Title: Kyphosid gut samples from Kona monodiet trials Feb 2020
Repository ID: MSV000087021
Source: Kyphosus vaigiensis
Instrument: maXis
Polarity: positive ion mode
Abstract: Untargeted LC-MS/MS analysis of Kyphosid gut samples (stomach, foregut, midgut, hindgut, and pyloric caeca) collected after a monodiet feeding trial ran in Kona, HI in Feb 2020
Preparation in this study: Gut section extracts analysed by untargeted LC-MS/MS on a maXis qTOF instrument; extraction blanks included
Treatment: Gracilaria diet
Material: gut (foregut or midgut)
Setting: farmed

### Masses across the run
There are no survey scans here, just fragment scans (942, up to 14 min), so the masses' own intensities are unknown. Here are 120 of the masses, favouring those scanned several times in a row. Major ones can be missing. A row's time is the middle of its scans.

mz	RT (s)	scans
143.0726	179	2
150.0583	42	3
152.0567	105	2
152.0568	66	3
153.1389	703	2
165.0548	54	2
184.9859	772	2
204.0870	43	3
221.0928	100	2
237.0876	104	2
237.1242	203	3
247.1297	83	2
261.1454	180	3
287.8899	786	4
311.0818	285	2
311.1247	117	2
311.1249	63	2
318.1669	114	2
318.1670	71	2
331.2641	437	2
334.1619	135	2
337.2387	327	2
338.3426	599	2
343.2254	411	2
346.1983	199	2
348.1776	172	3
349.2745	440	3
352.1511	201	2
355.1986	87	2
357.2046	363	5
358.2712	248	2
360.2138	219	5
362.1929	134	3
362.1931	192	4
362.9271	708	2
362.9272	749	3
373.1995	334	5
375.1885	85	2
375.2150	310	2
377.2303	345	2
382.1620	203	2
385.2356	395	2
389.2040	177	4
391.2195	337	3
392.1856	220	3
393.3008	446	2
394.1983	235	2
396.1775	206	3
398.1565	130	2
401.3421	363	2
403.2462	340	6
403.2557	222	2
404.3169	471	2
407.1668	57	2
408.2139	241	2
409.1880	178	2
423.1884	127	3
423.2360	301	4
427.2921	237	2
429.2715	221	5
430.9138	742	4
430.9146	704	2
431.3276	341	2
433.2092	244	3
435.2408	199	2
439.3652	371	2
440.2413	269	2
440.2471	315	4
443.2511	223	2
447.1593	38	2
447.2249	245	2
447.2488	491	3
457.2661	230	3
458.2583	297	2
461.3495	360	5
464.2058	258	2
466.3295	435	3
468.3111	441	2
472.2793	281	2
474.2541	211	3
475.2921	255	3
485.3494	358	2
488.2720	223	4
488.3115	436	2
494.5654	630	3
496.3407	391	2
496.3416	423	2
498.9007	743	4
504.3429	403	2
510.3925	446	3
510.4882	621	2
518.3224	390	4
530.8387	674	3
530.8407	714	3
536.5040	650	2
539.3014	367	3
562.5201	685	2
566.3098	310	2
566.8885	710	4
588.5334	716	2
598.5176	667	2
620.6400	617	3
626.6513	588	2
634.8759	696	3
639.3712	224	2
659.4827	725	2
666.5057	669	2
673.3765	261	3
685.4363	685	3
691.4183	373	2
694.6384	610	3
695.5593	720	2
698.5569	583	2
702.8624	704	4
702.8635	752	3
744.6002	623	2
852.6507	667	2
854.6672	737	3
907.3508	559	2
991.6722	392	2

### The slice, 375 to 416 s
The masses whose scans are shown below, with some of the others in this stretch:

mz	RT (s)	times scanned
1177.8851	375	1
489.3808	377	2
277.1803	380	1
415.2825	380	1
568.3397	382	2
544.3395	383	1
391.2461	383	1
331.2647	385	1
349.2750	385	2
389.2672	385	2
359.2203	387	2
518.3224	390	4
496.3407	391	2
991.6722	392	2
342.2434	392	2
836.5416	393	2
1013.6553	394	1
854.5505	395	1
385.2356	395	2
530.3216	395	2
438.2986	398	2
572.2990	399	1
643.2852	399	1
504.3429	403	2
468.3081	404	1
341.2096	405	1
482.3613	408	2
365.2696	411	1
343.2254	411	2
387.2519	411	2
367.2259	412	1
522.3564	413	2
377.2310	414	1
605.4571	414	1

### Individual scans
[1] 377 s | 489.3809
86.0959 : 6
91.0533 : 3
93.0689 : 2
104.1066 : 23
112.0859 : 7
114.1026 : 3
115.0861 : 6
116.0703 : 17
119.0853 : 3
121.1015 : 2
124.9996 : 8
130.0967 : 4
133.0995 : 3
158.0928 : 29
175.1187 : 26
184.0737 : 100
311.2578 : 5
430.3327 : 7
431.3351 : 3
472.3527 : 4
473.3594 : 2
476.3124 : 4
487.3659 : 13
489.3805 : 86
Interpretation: Best formula C28H48N4O3 as [M+H]+; not identified further.
Peaks: 489.3805 precursor; 472.3527 C28H46N3O3+ (NH3 lost); 311.2578 C19H35O3+; 175.1187 C6H15N4O2+; 158.0928 C6H12N3O2+; 116.0703 C5H10NO2+; 115.0861 C5H11N2O+; 112.0859 C5H10N3+; 104.1066 C5H14NO+; 86.0959 C5H12N+

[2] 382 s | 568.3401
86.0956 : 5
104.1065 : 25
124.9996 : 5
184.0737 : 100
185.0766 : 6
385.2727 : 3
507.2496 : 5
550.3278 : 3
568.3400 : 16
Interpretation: lysophosphatidylcholine; LPC 22:6; C30H50NO7P; [M+H]+.
Peaks: 568.3400 precursor; 184.0737 C5H15NO4P+; 124.9996 C2H6O4P+; 104.1065 C5H14NO+; 86.0956 C5H12N+

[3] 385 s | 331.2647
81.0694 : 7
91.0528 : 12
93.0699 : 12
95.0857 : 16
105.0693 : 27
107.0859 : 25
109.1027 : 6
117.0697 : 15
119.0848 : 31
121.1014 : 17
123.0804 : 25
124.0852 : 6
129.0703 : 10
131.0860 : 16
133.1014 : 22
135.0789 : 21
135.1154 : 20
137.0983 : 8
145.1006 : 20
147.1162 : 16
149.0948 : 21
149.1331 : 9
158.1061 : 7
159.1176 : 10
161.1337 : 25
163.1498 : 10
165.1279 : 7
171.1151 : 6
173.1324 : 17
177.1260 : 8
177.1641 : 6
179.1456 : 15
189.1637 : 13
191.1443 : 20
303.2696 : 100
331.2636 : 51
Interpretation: Ion formula C22H35O2+; adduct and structure open.
Peaks: 331.2636 precursor; 189.1637 C14H21+; 177.1641 C13H21+; 177.1260 C12H17O+; 173.1324 C13H17+; 165.1279 C11H17O+; 149.1331 C11H17+; 149.0948 C10H13O+; 147.1162 C11H15+; 145.1006 C11H13+; 133.1014 C10H13+; 131.0860 C10H11+; 129.0703 C10H9+; 123.0804 C8H11O+; 121.1014 C9H13+; 119.0848 C9H11+; 117.0697 C9H9+; 107.0859 C8H11+; 105.0693 C8H9+; 95.0857 C7H11+; 93.0699 C7H9+; 81.0694 C6H9+

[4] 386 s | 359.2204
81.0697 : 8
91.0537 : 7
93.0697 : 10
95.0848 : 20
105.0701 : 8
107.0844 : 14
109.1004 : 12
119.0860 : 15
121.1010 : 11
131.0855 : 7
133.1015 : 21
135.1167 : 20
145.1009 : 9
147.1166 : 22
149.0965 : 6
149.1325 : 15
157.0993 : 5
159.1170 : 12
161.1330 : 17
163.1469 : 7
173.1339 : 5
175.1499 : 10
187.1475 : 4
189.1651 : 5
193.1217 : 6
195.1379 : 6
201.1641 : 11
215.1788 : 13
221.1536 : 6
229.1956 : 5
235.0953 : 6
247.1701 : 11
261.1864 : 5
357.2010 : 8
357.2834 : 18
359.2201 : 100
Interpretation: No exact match. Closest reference: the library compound, CC(CCC(=O)O)C1CCC2C3CCC4C(O)C(O)CCC4(C)C3CCC12C ([M+Na]+ 415.2819), shifted by -56.0626 (-C4H8). (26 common, 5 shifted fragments) So [M+Na]+ of C20H32O4. Treat the relationship as a lead only.
Peaks: 359.2201 precursor; 229.1956 C17H25+; 221.1536 C14H21O2+; 215.1788 C16H23+; 201.1641 C15H21+; 195.1379 C12H19O2+; 193.1217 C12H17O2+; 187.1475 C14H19+; 163.1469 C12H19+; 161.1330 C12H17+; 159.1170 C12H15+; 149.1325 C11H17+; 147.1166 C11H15+; 145.1009 C11H13+; 135.1167 C10H15+; 133.1015 C10H13+; 131.0855 C10H11+; 121.1010 C9H13+; 119.0860 C9H11+; 109.1004 C8H13+; 107.0844 C8H11+; 105.0701 C8H9+; 95.0848 C7H11+; 93.0697 C7H9+; 91.0537 C7H7+

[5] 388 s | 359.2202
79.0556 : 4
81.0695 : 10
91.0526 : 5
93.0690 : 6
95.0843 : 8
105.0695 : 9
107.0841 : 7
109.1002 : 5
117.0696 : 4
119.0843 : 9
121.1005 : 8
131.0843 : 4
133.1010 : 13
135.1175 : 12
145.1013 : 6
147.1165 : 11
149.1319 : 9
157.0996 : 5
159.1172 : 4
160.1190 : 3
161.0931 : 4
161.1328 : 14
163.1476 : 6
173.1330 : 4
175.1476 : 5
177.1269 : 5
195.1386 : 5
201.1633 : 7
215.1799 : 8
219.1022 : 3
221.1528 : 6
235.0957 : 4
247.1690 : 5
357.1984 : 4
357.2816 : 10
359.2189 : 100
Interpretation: Ion formula C20H32NaO4+; adduct and structure open. This scan alone may not settle the call.
Peaks: 359.2189 precursor; 247.1690 C16H23O2+; 221.1528 C14H21O2+; 215.1799 C16H23+; 201.1633 C15H21+; 177.1269 C12H17O+; 175.1476 C13H19+; 173.1330 C13H17+; 163.1476 C12H19+; 161.1328 C12H17+; 161.0931 C9H14NaO+; 159.1172 C12H15+; 149.1319 C11H17+; 147.1165 C11H15+; 145.1013 C11H13+; 135.1175 C10H15+; 133.1010 C10H13+; 131.0843 C10H11+; 121.1005 C9H13+; 119.0843 C9H11+; 117.0696 C9H9+; 109.1002 C8H13+; 105.0695 C8H9+; 93.0690 C7H9+; 81.0695 C6H9+

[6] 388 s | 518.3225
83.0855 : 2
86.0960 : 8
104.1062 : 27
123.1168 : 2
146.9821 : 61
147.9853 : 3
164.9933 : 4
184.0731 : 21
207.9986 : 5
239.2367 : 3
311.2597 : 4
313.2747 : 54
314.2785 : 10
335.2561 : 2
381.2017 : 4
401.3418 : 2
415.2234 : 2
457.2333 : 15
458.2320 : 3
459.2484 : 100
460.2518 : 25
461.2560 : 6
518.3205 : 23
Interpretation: C24H50NO7P, [M+Na]+: LPC 16:0 or an isomer (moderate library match). The spectrum gives chain length, not branching or attachment site. Class: lysophosphatidylcholine.
Peaks: 518.3205 precursor; 459.2484 C21H41NaO7P+ (C3H9N lost); 146.9821 C2H5NaO4P+; 123.1168 C9H15+; 104.1062 C5H14NO+; 86.0960 C5H12N+; 83.0855 C6H11+

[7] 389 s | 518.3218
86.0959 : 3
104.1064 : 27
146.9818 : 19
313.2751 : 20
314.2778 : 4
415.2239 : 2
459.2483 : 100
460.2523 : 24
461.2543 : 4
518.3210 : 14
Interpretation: Tentative: LPC 16:0 (C24H50NO7P, [M+Na]+). Branching and the place of the chain on the backbone are not determined. (lysophosphatidylcholine).
Peaks: 518.3210 precursor; 459.2483 C21H41NaO7P+ (C3H9N lost); 313.2751 C22H35N+•; 146.9818 C2H5NaO4P+; 104.1064 C5H14NO+; 86.0959 C5H12N+

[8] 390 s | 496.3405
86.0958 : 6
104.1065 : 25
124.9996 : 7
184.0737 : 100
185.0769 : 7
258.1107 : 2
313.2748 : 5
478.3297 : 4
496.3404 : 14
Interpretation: Appears at about the same time as scan 6, and the two masses fit one molecule, C24H50NO7P, as [M+Na]+ there and [M+H]+ here. [M+H]+ of LPC 16:0, C24H50NO7P (rule-based lipid annotation).
Peaks: 496.3404 precursor; 478.3297 C24H49NO6P+ (H2O lost); 184.0737 C5H15NO4P+; 124.9996 C2H6O4P+; 104.1065 C5H14NO+; 86.0958 C5H12N+

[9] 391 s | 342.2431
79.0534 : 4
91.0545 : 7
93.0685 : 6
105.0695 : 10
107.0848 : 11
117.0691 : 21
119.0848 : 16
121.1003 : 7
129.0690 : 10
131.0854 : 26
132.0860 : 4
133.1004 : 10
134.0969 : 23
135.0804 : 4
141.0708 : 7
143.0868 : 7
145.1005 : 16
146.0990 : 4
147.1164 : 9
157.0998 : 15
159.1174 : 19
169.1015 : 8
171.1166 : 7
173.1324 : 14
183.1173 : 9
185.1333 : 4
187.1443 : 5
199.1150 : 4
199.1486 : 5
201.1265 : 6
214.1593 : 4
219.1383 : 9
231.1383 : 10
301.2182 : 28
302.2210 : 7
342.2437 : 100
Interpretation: Ion formula probably C22H32NO2+.
Peaks: 342.2437 precursor; 231.1383 C15H19O2+; 219.1383 C14H19O2+; 214.1593 C15H20N+; 201.1265 C14H17O+; 199.1486 C15H19+; 183.1173 C14H15+; 173.1324 C13H17+; 171.1166 C13H15+; 169.1015 C13H13+; 159.1174 C12H15+; 157.0998 C12H13+; 147.1164 C11H15+; 145.1005 C11H13+; 135.0804 C9H11O+; 134.0969 C9H12N+; 133.1004 C10H13+; 131.0854 C10H11+; 129.0690 C10H9+; 121.1003 C9H13+; 119.0848 C9H11+; 117.0691 C9H9+; 107.0848 C8H11+; 105.0695 C8H9+; 91.0545 C7H7+; 79.0534 C6H7+

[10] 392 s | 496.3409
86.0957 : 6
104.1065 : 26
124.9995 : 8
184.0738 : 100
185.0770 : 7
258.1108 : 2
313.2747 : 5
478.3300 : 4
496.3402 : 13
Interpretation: Appears at about the same time as scan 6, and the two masses fit one molecule, C24H50NO7P, as [M+Na]+ there and [M+H]+ here. [M+H]+ of LPC 16:0, C24H50NO7P (rule-based lipid annotation).
Peaks: 496.3402 precursor; 478.3300 C24H49NO6P+ (H2O lost); 184.0738 C5H15NO4P+; 124.9995 C2H6O4P+; 104.1065 C5H14NO+; 86.0957 C5H12N+

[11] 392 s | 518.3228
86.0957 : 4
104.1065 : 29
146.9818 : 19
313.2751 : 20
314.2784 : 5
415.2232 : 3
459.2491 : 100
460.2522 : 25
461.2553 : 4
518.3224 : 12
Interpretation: Comes out with scan 8, and the two masses fit one molecule, C24H50NO7P, as [M+H]+ there and [M+Na]+ here. Level 3: C24H50NO7P | [M+Na]+ | LPC 16:0 or isomer. The spectrum gives chain length, not branching or attachment site. (lysophosphatidylcholine).
Peaks: 518.3224 precursor; 459.2491 C21H41NaO7P+ (C3H9N lost); 313.2751 C22H35N+•; 146.9818 C2H5NaO4P+; 104.1065 C5H14NO+; 86.0957 C5H12N+

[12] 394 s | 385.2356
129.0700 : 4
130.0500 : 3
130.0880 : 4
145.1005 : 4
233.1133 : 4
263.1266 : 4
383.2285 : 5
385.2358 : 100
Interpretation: Ion formula probably C22H34NaO4+.
Peaks: 263.1266 C15H19O4+; 233.1133 C12H18NaO3+; 145.1005 C11H13+; 129.0700 C10H9+

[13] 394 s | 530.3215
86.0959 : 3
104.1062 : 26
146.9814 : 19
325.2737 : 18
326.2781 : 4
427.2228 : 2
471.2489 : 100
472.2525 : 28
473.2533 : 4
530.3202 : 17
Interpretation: Tentatively the lipid LPC 17:1 (C25H50NO7P, [M+Na]+).
Peaks: 530.3202 precursor; 471.2489 C22H41NaO7P+ (C3H9N lost); 325.2737 C20H37O3+; 146.9814 C2H5NaO4P+; 104.1062 C5H14NO+

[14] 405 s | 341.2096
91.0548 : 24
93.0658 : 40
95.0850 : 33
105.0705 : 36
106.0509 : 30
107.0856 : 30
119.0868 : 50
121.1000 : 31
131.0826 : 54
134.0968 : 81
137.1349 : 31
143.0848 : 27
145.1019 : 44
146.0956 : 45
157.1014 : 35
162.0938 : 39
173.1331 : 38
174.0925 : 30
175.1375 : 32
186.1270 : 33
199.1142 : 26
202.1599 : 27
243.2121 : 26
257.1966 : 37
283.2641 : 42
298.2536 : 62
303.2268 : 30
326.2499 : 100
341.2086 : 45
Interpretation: Ion formula probably C20H30NaO3+. Some main peaks are unassigned, so the spectrum may be mixed.

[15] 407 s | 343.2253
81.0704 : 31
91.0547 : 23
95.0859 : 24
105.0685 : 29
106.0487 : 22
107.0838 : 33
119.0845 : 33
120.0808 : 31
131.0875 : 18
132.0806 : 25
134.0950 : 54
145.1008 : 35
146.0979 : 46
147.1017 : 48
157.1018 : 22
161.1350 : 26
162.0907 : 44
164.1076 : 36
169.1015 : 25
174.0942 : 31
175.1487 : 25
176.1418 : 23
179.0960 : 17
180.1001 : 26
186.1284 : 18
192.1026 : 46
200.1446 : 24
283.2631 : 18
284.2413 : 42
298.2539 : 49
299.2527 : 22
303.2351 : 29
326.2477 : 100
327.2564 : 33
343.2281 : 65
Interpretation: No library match. Formula: undetermined. Fragments with one fitting formula: 169.1015 C13H13+, 147.1017 C7H15O3+, 145.1008 C11H13+, 132.0806 C9H10N+, 120.0808 C8H10N+, 119.0845 C9H11+, 95.0859 C7H11+, 91.0547 C7H7+, 81.0704 C6H9+. Often a marker: 120.0808 (phenylalanine immonium), 91.0547 (benzyl or tropylium); isomers are possible.

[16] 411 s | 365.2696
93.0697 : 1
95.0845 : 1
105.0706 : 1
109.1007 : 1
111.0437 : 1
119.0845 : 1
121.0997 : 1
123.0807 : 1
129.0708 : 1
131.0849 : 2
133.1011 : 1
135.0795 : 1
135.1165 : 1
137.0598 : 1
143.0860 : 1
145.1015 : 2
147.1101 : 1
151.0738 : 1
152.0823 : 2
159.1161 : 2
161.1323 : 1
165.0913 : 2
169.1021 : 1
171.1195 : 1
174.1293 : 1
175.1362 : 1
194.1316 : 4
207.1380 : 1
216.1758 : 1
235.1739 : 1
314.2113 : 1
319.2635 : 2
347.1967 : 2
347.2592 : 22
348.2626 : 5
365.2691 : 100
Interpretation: Ion formula probably C22H37O4+. This scan alone may not settle the call.

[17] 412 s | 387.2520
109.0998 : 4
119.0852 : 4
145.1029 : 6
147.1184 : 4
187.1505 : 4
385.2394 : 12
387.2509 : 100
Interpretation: Ion formula probably C22H36NaO4+. This scan alone may not settle the call.

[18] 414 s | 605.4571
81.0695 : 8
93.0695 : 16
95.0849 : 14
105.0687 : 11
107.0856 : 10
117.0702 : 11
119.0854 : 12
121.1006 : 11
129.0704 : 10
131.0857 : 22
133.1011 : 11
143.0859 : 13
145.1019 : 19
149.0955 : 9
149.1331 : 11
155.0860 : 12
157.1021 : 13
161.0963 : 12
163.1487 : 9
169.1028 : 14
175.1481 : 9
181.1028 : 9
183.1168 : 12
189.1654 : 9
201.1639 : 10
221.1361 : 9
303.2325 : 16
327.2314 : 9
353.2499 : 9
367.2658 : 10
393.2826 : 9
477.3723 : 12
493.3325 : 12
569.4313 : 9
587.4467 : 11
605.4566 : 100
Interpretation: Ion formula probably C40H61O4+.
Peaks: 605.4566 precursor; 587.4467 C40H59O3+ (H2O lost); 569.4313 C40H57O2+ (2 H2O lost); 493.3325 C32H45O4+; 477.3723 C33H49O2+; 327.2314 C22H31O2+; 303.2325 C20H31O2+; 201.1639 C15H21+; 183.1168 C14H15+; 175.1481 C13H19+; 163.1487 C12H19+; 161.0963 C11H13O+; 155.0860 C12H11+; 149.1331 C11H17+; 149.0955 C10H13O+; 143.0859 C11H11+; 133.1011 C10H13+; 131.0857 C10H11+; 129.0704 C10H9+; 121.1006 C9H13+; 119.0854 C9H11+; 117.0702 C9H9+; 107.0856 C8H11+; 105.0687 C8H9+; 95.0849 C7H11+; 93.0695 C7H9+; 81.0695 C6H9+

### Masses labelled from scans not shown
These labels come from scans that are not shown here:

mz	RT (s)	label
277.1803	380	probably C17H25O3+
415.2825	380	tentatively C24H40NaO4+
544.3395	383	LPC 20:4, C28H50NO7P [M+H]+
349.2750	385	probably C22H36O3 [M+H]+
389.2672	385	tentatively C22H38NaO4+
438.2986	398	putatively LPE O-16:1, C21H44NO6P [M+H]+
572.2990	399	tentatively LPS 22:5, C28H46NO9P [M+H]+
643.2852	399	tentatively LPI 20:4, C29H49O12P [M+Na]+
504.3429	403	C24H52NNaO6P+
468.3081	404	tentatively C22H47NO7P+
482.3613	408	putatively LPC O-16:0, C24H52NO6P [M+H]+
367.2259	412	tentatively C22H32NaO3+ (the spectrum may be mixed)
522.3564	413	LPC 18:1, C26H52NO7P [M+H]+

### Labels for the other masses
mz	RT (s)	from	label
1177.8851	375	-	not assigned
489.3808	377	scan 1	probably C28H48N4O3 [M+H]+
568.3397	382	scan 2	LPC 22:6, C30H50NO7P [M+H]+
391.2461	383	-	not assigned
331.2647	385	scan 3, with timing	probably [M+H-H2O]+ of the molecule that gives 349.2750 (C22H36O3)
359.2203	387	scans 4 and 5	probably C20H32O4 [M+Na]+
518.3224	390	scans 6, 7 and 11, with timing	probably [M+Na]+ of the molecule that gives 496.3407 (LPC 16:0)
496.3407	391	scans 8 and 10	LPC 16:0, C24H50NO7P [M+H]+
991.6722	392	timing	probably [2M+H]+ of the molecule that gives 496.3407 (LPC 16:0)
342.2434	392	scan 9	tentatively C22H32NO2+
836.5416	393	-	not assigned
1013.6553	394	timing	probably [2M+Na]+ of the molecule that gives 496.3407 (LPC 16:0)
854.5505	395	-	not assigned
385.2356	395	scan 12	tentatively C22H34NaO4+
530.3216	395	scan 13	tentatively LPC 17:1, C25H50NO7P [M+Na]+, often an added standard
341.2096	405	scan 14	tentatively C20H30NaO3+ (the spectrum may be mixed)
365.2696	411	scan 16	tentatively C22H37O4+
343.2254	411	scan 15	not assigned
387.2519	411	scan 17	tentatively C22H36NaO4+
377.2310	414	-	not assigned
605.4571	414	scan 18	tentatively C40H61O4+

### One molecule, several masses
- At 385 s, 2 masses probably come from one molecule, C22H36O3: 349.2750 [M+H]+ and 331.2647 [M+H-H2O]+.
- At 391 s, 4 masses probably come from one molecule, LPC 16:0 (C24H50NO7P): 496.3407 [M+H]+, 518.3224 [M+Na]+, 991.6722 [2M+H]+ and 1013.6553 [2M+Na]+.